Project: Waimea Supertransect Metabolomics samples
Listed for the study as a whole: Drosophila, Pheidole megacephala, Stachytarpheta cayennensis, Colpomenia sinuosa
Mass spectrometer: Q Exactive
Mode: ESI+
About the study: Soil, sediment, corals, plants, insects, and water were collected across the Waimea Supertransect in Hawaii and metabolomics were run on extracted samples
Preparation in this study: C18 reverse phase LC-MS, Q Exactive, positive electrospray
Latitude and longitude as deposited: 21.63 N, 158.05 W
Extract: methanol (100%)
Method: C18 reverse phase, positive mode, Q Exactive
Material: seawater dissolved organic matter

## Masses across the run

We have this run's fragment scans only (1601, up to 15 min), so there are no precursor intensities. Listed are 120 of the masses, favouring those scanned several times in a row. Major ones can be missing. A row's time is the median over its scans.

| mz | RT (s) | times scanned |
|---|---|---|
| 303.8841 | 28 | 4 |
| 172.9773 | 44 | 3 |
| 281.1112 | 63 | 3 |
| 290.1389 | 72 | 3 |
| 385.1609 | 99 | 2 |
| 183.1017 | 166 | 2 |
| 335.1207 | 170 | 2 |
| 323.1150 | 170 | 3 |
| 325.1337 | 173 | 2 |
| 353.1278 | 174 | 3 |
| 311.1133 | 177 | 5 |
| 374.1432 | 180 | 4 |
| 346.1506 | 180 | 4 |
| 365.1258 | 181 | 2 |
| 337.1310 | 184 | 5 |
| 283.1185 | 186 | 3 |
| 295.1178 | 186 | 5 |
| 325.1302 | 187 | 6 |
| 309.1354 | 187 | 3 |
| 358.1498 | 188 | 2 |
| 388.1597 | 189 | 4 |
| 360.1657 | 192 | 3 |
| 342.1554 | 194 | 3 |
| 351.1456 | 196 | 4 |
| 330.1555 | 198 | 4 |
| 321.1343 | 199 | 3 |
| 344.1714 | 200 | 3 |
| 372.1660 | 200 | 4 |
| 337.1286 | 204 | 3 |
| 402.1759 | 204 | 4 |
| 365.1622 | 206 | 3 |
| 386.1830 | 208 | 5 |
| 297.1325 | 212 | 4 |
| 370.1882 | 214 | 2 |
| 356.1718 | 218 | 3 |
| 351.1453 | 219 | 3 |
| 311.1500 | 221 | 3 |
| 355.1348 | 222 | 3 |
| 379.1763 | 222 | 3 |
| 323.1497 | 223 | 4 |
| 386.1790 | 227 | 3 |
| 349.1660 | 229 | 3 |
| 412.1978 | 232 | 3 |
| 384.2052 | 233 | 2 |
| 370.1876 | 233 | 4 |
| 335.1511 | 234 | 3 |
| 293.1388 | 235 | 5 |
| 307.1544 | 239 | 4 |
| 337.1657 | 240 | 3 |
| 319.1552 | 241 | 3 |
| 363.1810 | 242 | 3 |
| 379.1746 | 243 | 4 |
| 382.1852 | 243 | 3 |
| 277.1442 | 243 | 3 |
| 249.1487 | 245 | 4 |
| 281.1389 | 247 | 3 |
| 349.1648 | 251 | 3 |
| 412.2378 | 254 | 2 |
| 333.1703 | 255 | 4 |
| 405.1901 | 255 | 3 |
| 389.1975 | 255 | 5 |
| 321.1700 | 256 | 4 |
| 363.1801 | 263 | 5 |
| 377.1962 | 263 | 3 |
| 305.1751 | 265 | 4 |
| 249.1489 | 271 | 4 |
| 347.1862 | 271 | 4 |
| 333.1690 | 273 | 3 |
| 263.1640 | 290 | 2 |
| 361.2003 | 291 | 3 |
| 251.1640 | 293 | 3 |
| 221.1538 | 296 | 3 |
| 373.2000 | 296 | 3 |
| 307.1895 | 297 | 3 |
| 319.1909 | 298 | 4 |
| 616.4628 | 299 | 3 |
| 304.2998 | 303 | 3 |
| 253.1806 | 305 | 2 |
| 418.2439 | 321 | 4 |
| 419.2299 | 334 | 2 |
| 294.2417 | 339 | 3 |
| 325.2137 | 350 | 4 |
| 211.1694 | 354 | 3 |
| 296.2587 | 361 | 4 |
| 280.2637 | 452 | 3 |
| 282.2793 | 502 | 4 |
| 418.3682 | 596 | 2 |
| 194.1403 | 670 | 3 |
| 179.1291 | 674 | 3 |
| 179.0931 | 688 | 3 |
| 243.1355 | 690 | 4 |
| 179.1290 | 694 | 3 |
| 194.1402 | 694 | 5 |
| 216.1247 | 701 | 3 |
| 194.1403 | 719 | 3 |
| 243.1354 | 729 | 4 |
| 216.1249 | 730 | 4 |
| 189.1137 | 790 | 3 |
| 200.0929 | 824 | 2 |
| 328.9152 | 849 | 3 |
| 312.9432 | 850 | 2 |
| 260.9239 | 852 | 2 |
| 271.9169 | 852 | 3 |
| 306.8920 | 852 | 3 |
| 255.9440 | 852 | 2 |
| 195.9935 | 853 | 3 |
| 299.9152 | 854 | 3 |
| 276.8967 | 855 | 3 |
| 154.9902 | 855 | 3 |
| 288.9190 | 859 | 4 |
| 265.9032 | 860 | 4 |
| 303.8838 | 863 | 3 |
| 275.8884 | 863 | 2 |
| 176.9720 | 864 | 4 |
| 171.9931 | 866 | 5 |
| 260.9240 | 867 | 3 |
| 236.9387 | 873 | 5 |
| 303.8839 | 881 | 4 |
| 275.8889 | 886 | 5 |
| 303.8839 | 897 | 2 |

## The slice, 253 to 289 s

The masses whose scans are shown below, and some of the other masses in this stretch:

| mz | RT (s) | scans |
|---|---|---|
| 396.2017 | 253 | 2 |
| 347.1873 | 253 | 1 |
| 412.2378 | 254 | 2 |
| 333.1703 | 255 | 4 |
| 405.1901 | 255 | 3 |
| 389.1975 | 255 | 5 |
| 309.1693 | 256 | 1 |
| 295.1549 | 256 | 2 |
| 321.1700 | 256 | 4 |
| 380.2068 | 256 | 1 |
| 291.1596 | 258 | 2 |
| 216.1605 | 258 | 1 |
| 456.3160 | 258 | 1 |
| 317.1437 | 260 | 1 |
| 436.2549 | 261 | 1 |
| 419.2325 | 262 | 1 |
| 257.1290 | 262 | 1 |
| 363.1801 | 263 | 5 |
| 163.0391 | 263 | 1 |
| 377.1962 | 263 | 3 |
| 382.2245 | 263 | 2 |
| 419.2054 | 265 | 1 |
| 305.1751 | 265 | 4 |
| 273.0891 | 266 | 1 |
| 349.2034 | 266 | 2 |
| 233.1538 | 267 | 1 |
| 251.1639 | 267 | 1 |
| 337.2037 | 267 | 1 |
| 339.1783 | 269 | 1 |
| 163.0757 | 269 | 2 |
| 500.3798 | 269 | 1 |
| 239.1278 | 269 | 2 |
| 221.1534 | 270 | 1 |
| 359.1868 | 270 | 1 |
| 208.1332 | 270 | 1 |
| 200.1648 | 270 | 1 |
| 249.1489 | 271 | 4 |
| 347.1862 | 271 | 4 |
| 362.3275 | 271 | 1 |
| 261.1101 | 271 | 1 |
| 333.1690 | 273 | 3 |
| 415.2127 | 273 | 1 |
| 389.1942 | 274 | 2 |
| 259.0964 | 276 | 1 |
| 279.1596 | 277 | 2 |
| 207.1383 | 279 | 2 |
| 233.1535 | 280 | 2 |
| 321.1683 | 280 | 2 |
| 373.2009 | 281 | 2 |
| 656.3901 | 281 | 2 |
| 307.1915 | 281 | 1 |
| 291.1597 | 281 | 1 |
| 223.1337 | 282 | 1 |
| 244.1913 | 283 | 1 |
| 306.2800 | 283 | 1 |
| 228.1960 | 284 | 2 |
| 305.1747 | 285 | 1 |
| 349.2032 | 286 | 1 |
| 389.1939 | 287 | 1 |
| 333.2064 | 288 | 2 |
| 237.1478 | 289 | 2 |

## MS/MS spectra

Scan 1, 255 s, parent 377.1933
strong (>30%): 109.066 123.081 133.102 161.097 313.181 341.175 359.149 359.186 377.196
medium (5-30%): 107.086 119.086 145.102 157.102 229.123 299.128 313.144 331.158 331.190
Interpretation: Tentative composition C21H29O6+. (p = 0.78).
Peaks:
  107.086 C8H11+
  109.066 C7H9O+
  119.086 C9H11+
  123.081 C8H11O+
  133.102 C10H13+
  145.102 C11H13+
  157.102 C12H13+
  161.097 C11H13O+
  229.123 C15H17O2+
  299.128 C18H19O4+
  313.144 C19H21O4+
  313.181 C20H25O3+ loss of CH2O2 + H2O
  341.175 C21H25O4+ loss of 2 H2O
  359.186 C21H27O5+ loss of H2O
  377.196 C21H29O6+ (precursor)

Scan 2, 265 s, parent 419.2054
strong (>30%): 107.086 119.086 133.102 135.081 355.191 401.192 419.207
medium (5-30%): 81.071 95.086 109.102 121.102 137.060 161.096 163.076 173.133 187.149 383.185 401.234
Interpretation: C23H31O7+; most likely C23H30O7 as [M+H]+. No structure assigned. (p = 0.81).
Peaks:
  81.071 C6H9+
  95.086 C7H11+
  107.086 C8H11+
  109.102 C8H13+
  119.086 C9H11+
  121.102 C9H13+
  133.102 C10H13+
  135.081 C9H11O+
  137.060 C8H9O2+
  161.096 C11H13O+
  163.076 C10H11O2+
  173.133 C13H17+
  187.149 C14H19+
  355.191 C22H27O4+ loss of CH2O2 + H2O
  383.185 C23H27O5+ loss of 2 H2O
  419.207 C23H31O7+ (precursor)

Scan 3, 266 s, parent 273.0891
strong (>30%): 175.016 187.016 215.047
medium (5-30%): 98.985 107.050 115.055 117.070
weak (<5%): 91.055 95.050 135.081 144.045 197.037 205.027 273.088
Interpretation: Tentative composition C12H18O5P+. (p = 0.78).
Peaks:
  98.985 H4O4P+
  107.050 C7H7O+
  115.055 C9H7+
  117.070 C9H9+
  175.016 C6H8O4P+ loss of C6H10O
  187.016 C7H8O4P+ loss of C5H10O
  205.027 C7H10O5P+ loss of C5H8
  215.047 C9H12O4P+ loss of C3H6O
  273.088 C12H18O5P+ (precursor)

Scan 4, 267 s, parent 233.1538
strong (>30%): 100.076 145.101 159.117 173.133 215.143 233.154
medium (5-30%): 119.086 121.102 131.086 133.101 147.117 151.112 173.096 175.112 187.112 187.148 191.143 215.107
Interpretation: The ion is C15H21O2+. (p = 1.00).
Peaks:
  119.086 C9H11+
  121.102 C9H13+
  131.086 C10H11+
  133.101 C10H13+
  145.101 C11H13+ loss of C4H8O2
  147.117 C11H15+ loss of C4H6O2
  151.112 C10H15O+ loss of C5H6O
  159.117 C12H15+ loss of C3H6O2
  173.096 C12H13O+ loss of C3H8O
  173.133 C13H17+ loss of C2H4O2
  175.112 C12H15O+ loss of C3H6O
  187.112 C13H15O+ loss of C2H6O
  187.148 C14H19+ loss of CH2O2
  191.143 C13H19O+ loss of C2H2O
  215.143 C15H19O+ loss of H2O
  233.154 C15H21O2+ (precursor)

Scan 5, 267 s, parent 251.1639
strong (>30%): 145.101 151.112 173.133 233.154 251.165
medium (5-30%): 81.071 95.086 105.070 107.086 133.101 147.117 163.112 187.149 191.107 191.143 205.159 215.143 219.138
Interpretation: Tentative composition C15H23O3+. This scan alone may not settle the call. (p = 0.68).
Peaks:
  81.071 C6H9+
  95.086 C7H11+
  105.070 C8H9+
  107.086 C8H11+
  133.101 C10H13+
  145.101 C11H13+
  147.117 C11H15+
  151.112 C10H15O+
  163.112 C11H15O+ loss of C4H8O2
  173.133 C13H17+ loss of C2H6O3
  187.149 C14H19+ loss of CH2O2 + H2O
  191.107 C12H15O2+ loss of C3H8O
  191.143 C13H19O+ loss of C2H4O2
  205.159 C14H21O+ loss of CH2O2
  215.143 C15H19O+ loss of 2 H2O
  219.138 C14H19O2+ loss of CH4O
  233.154 C15H21O2+ loss of H2O
  251.165 C15H23O3+ (precursor)

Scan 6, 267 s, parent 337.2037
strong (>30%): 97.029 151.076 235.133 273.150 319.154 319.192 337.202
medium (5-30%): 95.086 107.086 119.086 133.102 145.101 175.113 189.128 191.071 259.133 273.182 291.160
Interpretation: Fragments with one fitting formula: 145.101 C11H13+, 133.102 C10H13+, 119.086 C9H11+, 107.086 C8H11+, 97.029 C5H5O2+, 95.086 C7H11+. No formula scored well. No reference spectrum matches.

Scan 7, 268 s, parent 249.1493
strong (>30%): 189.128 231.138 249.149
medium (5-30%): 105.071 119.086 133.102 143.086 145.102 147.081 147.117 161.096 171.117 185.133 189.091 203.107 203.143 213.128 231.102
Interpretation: C15H21O3+; most likely C15H20O3 as [M+H]+. No structure assigned. (p = 0.81). Class: Prenol lipids.
Peaks:
  105.071 C8H9+
  119.086 C9H11+
  133.102 C10H13+
  143.086 C11H11+
  145.102 C11H13+
  147.081 C10H11O+
  147.117 C11H15+
  161.096 C11H13O+ loss of C4H8O2
  171.117 C13H15+ loss of C2H6O3
  185.133 C14H17+ loss of CH2O2 + H2O
  189.091 C12H13O2+ loss of C3H8O
  189.128 C13H17O+ loss of C2H4O2
  203.107 C13H15O2+ loss of C2H6O
  203.143 C14H19O+ loss of CH2O2
  213.128 C15H17O+ loss of 2 H2O
  231.138 C15H19O2+ loss of H2O
  249.149 C15H21O3+ (precursor)

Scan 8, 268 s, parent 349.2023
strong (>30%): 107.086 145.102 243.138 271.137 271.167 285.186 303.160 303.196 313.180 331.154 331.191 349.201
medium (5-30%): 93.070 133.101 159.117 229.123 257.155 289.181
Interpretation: C20H29O5+; most likely C20H28O5 as [M+H]+. No structure assigned. (p = 0.87).
Peaks:
  93.070 C7H9+
  107.086 C8H11+
  133.101 C10H13+
  145.102 C11H13+
  159.117 C12H15+
  229.123 C15H17O2+
  243.138 C16H19O2+
  257.155 C17H21O2+ loss of C3H8O3
  285.186 C19H25O2+ loss of CH2O2 + H2O
  289.181 C18H25O3+ loss of C2H4O2
  303.160 C18H23O4+ loss of C2H6O
  303.196 C19H27O3+ loss of CH2O2
  313.180 C20H25O3+ loss of 2 H2O
  331.191 C20H27O4+ loss of H2O
  349.201 C20H29O5+ (precursor)

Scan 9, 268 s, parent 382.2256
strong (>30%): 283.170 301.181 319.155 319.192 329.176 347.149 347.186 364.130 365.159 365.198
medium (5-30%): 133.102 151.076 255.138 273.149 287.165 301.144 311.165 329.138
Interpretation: Fragments with one fitting formula: 133.102 C10H13+. No formula scored well. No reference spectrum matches.

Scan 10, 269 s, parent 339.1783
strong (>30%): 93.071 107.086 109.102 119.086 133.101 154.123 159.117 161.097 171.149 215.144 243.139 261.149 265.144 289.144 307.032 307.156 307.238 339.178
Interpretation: Fragments with one fitting formula: 159.117 C12H15+, 133.101 C10H13+, 119.086 C9H11+, 109.102 C8H13+, 107.086 C8H11+, 93.071 C7H9+. No formula scored well. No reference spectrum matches.

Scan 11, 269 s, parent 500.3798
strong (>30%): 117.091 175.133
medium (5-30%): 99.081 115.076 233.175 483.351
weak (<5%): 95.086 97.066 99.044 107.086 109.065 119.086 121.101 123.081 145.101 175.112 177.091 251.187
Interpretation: Tentatively PPG (8), CC(O)COC(C)COC(C)COC(C)COC(C)COC(C)COC(C)COC(C)CO (C24H50O9, [M+NH4]+). (p = 0.63). Class: Organooxygen compounds.
Chance of each structure for C24H50O9 [M+NH4]+:
  0.63 PPG (8), CC(O)COC(C)COC(C)COC(C)COC(C)COC(C)COC(C)COC(C)CO
  0.05 OCCCOCCCOCCCOCCCOCCCOCCCOCCCOCCCO
  0.04 CC(O)COC(C)COC(C)COC(C)COCC(C)OCC(C)OCC(C)OCC(C)O
  0.28 other
Peaks:
  99.081 C6H11O+
  115.076 C6H11O2+
  117.091 C6H13O2+
  121.101 C9H13+
  175.133 C9H19O3+
  233.175 C12H25O4+

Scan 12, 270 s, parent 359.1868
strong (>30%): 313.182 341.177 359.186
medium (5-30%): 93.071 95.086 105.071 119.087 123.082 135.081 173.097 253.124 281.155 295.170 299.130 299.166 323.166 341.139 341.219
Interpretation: Tentative composition C21H27O5+. (p = 0.83).
Peaks:
  93.071 C7H9+
  95.086 C7H11+
  105.071 C8H9+
  119.087 C9H11+
  123.082 C8H11O+
  135.081 C9H11O+
  173.097 C12H13O+
  253.124 C17H17O2+
  281.155 C19H21O2+ loss of C2H6O3
  295.170 C20H23O2+ loss of CH2O2 + H2O
  299.130 C18H19O4+ loss of C3H8O
  299.166 C19H23O3+ loss of C2H4O2
  313.182 C20H25O3+ loss of CH2O2
  323.166 C21H23O3+ loss of 2 H2O
  341.177 C21H25O4+ loss of H2O
  359.186 C21H27O5+ (precursor)

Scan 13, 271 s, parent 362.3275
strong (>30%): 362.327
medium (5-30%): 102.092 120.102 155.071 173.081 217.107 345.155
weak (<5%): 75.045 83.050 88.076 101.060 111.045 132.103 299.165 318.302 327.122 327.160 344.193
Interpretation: C20H44NO4+; most likely C20H44NO4 as [M]+. No structure assigned.

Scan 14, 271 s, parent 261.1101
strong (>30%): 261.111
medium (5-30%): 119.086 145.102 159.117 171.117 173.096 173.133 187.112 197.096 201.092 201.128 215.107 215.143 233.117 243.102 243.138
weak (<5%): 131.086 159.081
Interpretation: C13H18NaO4+; most likely C13H18O4 as [M+Na]+. No structure assigned. This scan alone may not settle the call. (p = 0.83).
Peaks:
  119.086 C9H11+
  131.086 C10H11+
  145.102 C11H13+
  159.081 C11H11O+
  159.117 C12H15+
  173.096 C12H13O+
  187.112 C13H15O+
  201.092 C13H13O2+
  261.111 C13H18NaO4+ (precursor)

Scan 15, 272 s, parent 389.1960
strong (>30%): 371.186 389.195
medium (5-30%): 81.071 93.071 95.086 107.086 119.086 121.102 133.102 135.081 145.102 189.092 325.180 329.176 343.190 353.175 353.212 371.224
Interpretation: C22H29O6+; most likely C22H28O6 as [M+H]+. No structure assigned. (p = 0.77).
Peaks:
  81.071 C6H9+
  93.071 C7H9+
  95.086 C7H11+
  107.086 C8H11+
  119.086 C9H11+
  121.102 C9H13+
  133.102 C10H13+
  135.081 C9H11O+
  145.102 C11H13+
  189.092 C12H13O2+
  325.180 C21H25O3+ loss of CH2O2 + H2O
  329.176 C20H25O4+ loss of C2H4O2
  343.190 C21H27O4+ loss of CH2O2
  353.175 C22H25O4+ loss of 2 H2O
  371.186 C22H27O5+ loss of H2O
  389.195 C22H29O6+ (precursor)

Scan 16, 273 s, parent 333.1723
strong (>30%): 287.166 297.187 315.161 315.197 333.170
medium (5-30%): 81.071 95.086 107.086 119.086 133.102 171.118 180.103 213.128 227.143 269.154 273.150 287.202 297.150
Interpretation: Fragments with one fitting formula: 171.118 C13H15+, 133.102 C10H13+, 119.086 C9H11+, 107.086 C8H11+, 95.086 C7H11+, 81.071 C6H9+. No formula scored well. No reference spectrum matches.

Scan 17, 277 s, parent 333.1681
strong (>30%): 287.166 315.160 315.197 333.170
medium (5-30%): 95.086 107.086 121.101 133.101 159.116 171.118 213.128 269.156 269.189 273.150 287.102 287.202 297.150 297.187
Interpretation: The ion is C19H25O5+. (p = 1.00).
Peaks:
  95.086 C7H11+
  107.086 C8H11+
  121.101 C9H13+
  133.101 C10H13+
  171.118 C13H15+
  213.128 C15H17O+
  269.156 C18H21O2+ loss of CH2O2 + H2O
  273.150 C17H21O3+ loss of C2H4O2
  287.166 C18H23O3+ loss of CH2O2
  297.150 C19H21O3+ loss of 2 H2O
  315.160 C19H23O4+ loss of H2O
  333.170 C19H25O5+ (precursor)

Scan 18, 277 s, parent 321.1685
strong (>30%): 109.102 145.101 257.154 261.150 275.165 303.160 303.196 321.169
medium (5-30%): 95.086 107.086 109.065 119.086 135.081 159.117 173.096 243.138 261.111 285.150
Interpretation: C18H25O5+; most likely C18H24O5 as [M+H]+. No structure assigned. This scan alone may not settle the call. (p = 0.77).
Peaks:
  95.086 C7H11+
  107.086 C8H11+
  109.065 C7H9O+
  109.102 C8H13+
  119.086 C9H11+
  135.081 C9H11O+
  145.101 C11H13+
  159.117 C12H15+
  173.096 C12H13O+
  243.138 C16H19O2+ loss of C2H6O3
  257.154 C17H21O2+ loss of CH2O2 + H2O
  261.150 C16H21O3+ loss of C2H4O2
  275.165 C17H23O3+ loss of CH2O2
  285.150 C18H21O3+ loss of 2 H2O
  303.160 C18H23O4+ loss of H2O
  321.169 C18H25O5+ (precursor)

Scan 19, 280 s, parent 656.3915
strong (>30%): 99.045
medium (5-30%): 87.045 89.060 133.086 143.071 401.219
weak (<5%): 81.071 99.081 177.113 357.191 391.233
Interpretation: Fragments with one fitting formula: 143.071 C7H11O3+, 99.045 C5H7O2+, 89.060 C4H9O2+, 87.045 C4H7O2+. Candidate ion formulas, none certain: C34H59NO9P+ 0.42; C36H54N3O8+ 0.13. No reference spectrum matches.

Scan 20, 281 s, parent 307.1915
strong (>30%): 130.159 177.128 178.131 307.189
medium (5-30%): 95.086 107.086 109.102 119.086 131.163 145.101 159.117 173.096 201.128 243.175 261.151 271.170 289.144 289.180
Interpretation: Fragments with one fitting formula: 159.117 C12H15+, 130.159 C8H20N+, 119.086 C9H11+, 109.102 C8H13+, 107.086 C8H11+, 95.086 C7H11+. No formula scored well. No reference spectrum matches.

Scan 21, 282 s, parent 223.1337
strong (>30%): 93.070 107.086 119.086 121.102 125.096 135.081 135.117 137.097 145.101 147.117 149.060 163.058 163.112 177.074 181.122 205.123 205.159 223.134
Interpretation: C13H19O3+; most likely C13H18O3 as [M+H]+. No structure assigned. (p = 0.76).
Peaks:
  93.070 C7H9+
  107.086 C8H11+
  119.086 C9H11+
  121.102 C9H13+
  125.096 C8H13O+ loss of C5H6O2
  135.081 C9H11O+ loss of C4H8O2
  135.117 C10H15+ loss of C3H4O3
  137.097 C9H13O+ loss of C4H6O2
  145.101 C11H13+ loss of C2H6O3
  147.117 C11H15+ loss of C2H4O3
  149.060 C9H9O2+ loss of C4H10O
  163.112 C11H15O+ loss of C2H4O2
  181.122 C11H17O2+ loss of C2H2O
  205.123 C13H17O2+ loss of H2O
  223.134 C13H19O3+ (precursor)

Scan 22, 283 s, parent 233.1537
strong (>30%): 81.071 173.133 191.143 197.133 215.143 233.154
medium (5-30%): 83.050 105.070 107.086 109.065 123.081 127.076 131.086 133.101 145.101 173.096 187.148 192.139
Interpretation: The ion is C15H21O2+. (p = 1.00).
Peaks:
  81.071 C6H9+
  83.050 C5H7O+
  105.070 C8H9+
  107.086 C8H11+
  109.065 C7H9O+
  123.081 C8H11O+
  127.076 C7H11O2+
  131.086 C10H11+
  133.101 C10H13+
  145.101 C11H13+ loss of C4H8O2
  173.096 C12H13O+ loss of C3H8O
  173.133 C13H17+ loss of C2H4O2
  187.148 C14H19+ loss of CH2O2
  191.143 C13H19O+ loss of C2H2O
  197.133 C15H17+ loss of 2 H2O
  215.143 C15H19O+ loss of H2O
  233.154 C15H21O2+ (precursor)

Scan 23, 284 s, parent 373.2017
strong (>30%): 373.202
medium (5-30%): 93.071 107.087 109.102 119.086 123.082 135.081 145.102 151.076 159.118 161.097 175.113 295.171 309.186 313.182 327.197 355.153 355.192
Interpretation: The ion is C22H29O5+. This scan alone may not settle the call. (p = 0.97).
Peaks:
  93.071 C7H9+
  107.087 C8H11+
  109.102 C8H13+
  119.086 C9H11+
  123.082 C8H11O+
  135.081 C9H11O+
  145.102 C11H13+
  151.076 C9H11O2+
  159.118 C12H15+
  161.097 C11H13O+
  175.113 C12H15O+
  295.171 C20H23O2+ loss of C2H6O3
  309.186 C21H25O2+ loss of CH2O2 + H2O
  313.182 C20H25O3+ loss of C2H4O2
  327.197 C21H27O3+ loss of CH2O2
  355.192 C22H27O4+ loss of H2O
  373.202 C22H29O5+ (precursor)

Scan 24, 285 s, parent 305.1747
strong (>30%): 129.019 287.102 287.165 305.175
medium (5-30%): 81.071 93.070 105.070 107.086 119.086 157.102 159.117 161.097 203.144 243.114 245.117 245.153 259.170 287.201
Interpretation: The ion is C18H25O4+. (p = 1.00).
Peaks:
  81.071 C6H9+
  93.070 C7H9+
  105.070 C8H9+
  107.086 C8H11+
  119.086 C9H11+
  129.019 C5H5O4+
  157.102 C12H13+
  159.117 C12H15+
  161.097 C11H13O+
  203.144 C14H19O+
  245.153 C16H21O2+ loss of C2H4O2
  259.170 C17H23O2+ loss of CH2O2
  287.165 C18H23O3+ loss of H2O
  305.175 C18H25O4+ (precursor)

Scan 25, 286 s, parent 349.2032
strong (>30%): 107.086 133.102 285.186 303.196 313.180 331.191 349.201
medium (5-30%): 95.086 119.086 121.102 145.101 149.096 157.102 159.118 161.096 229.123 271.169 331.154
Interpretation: C20H29O5+; most likely C20H28O5 as [M+H]+. No structure assigned. (p = 0.88).
Peaks:
  95.086 C7H11+
  107.086 C8H11+
  119.086 C9H11+
  121.102 C9H13+
  133.102 C10H13+
  145.101 C11H13+
  149.096 C10H13O+
  157.102 C12H13+
  159.118 C12H15+
  161.096 C11H13O+
  229.123 C15H17O2+
  285.186 C19H25O2+ loss of CH2O2 + H2O
  303.196 C19H27O3+ loss of CH2O2
  313.180 C20H25O3+ loss of 2 H2O
  331.191 C20H27O4+ loss of H2O
  349.201 C20H29O5+ (precursor)

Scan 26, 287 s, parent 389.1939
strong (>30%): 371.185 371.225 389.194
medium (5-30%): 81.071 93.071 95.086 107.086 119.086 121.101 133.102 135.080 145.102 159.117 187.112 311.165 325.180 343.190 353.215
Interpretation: Tentative composition C20H30NaO6+. (p = 0.83).
Peaks:
  81.071 C6H9+
  93.071 C7H9+
  95.086 C7H11+
  107.086 C8H11+
  119.086 C9H11+
  121.101 C9H13+
  133.102 C10H13+
  135.080 C9H11O+
  145.102 C11H13+
  159.117 C12H15+
  187.112 C13H15O+
  311.165 C20H23O3+
  325.180 C19H26NaO3+ loss of CH2O2 + H2O
  343.190 C19H28NaO4+ loss of CH2O2
  371.185 C20H28NaO5+ loss of H2O
  389.194 C20H30NaO6+ (precursor)

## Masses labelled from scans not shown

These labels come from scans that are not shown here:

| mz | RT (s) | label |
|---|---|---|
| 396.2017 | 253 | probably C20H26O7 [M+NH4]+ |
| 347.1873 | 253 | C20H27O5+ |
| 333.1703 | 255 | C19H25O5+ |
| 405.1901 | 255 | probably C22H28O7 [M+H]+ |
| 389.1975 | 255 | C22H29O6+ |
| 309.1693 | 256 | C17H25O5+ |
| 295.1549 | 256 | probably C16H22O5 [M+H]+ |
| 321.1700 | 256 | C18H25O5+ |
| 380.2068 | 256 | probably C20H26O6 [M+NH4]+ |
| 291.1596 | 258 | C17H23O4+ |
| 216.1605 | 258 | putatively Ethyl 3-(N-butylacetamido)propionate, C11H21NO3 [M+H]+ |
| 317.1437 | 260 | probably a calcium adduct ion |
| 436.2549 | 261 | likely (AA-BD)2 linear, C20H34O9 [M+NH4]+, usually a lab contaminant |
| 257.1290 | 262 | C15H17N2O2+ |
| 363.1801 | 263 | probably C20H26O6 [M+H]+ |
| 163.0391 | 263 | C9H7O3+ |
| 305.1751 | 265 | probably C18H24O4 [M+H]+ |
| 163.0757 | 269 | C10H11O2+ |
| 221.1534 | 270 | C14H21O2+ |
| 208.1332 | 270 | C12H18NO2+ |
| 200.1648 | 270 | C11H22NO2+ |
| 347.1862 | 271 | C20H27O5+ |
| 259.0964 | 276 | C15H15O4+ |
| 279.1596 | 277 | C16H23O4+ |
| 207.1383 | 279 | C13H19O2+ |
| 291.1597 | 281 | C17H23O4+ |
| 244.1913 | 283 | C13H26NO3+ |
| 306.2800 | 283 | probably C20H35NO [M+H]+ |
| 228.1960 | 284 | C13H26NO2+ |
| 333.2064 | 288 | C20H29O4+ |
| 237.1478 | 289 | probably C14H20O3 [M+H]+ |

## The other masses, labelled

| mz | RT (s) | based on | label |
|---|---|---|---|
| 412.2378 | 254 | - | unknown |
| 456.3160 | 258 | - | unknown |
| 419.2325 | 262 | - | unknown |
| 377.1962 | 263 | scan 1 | tentatively C21H29O6+ |
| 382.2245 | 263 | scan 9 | unknown |
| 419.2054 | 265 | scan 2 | probably C23H30O7 [M+H]+ |
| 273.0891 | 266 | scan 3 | tentatively C12H18O5P+ |
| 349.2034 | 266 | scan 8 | probably C20H28O5 [M+H]+ |
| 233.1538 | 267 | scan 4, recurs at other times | C15H21O2+ (perhaps background, or a peak's tail) |
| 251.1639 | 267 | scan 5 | tentatively C15H23O3+ |
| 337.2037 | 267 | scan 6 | unknown |
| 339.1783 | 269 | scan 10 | unknown |
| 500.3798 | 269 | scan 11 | tentatively PPG (8), C24H50O9 [M+NH4]+, usually a lab contaminant |
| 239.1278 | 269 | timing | probably [M+H]+ of the molecule that gives 261.1101 (C13H18O4) |
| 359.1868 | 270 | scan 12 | tentatively C21H27O5+ |
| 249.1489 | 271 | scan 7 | probably C15H20O3 [M+H]+ |
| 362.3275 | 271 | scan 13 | probably C20H44NO4 [M]+ |
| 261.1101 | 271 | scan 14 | probably C13H18O4 [M+Na]+ |
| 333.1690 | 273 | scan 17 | C19H25O5+ |
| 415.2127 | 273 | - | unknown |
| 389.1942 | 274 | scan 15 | probably C22H28O6 [M+H]+ |
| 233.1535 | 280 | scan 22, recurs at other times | C15H21O2+ (perhaps background, or a peak's tail) |
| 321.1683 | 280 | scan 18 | probably C18H24O5 [M+H]+ |
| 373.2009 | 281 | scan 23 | probably C22H29O5+ |
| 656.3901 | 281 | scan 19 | unknown |
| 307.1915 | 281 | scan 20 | unknown |
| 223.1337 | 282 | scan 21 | probably C13H18O3 [M+H]+ |
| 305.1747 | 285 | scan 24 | C18H25O4+ |
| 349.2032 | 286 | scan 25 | probably C20H28O5 [M+H]+ |
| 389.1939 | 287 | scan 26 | tentatively C20H30NaO6+ |

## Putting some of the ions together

- At 271 s, 2 masses probably come from one molecule, C13H18O4: 261.1101 [M+Na]+ and 239.1278 [M+H]+.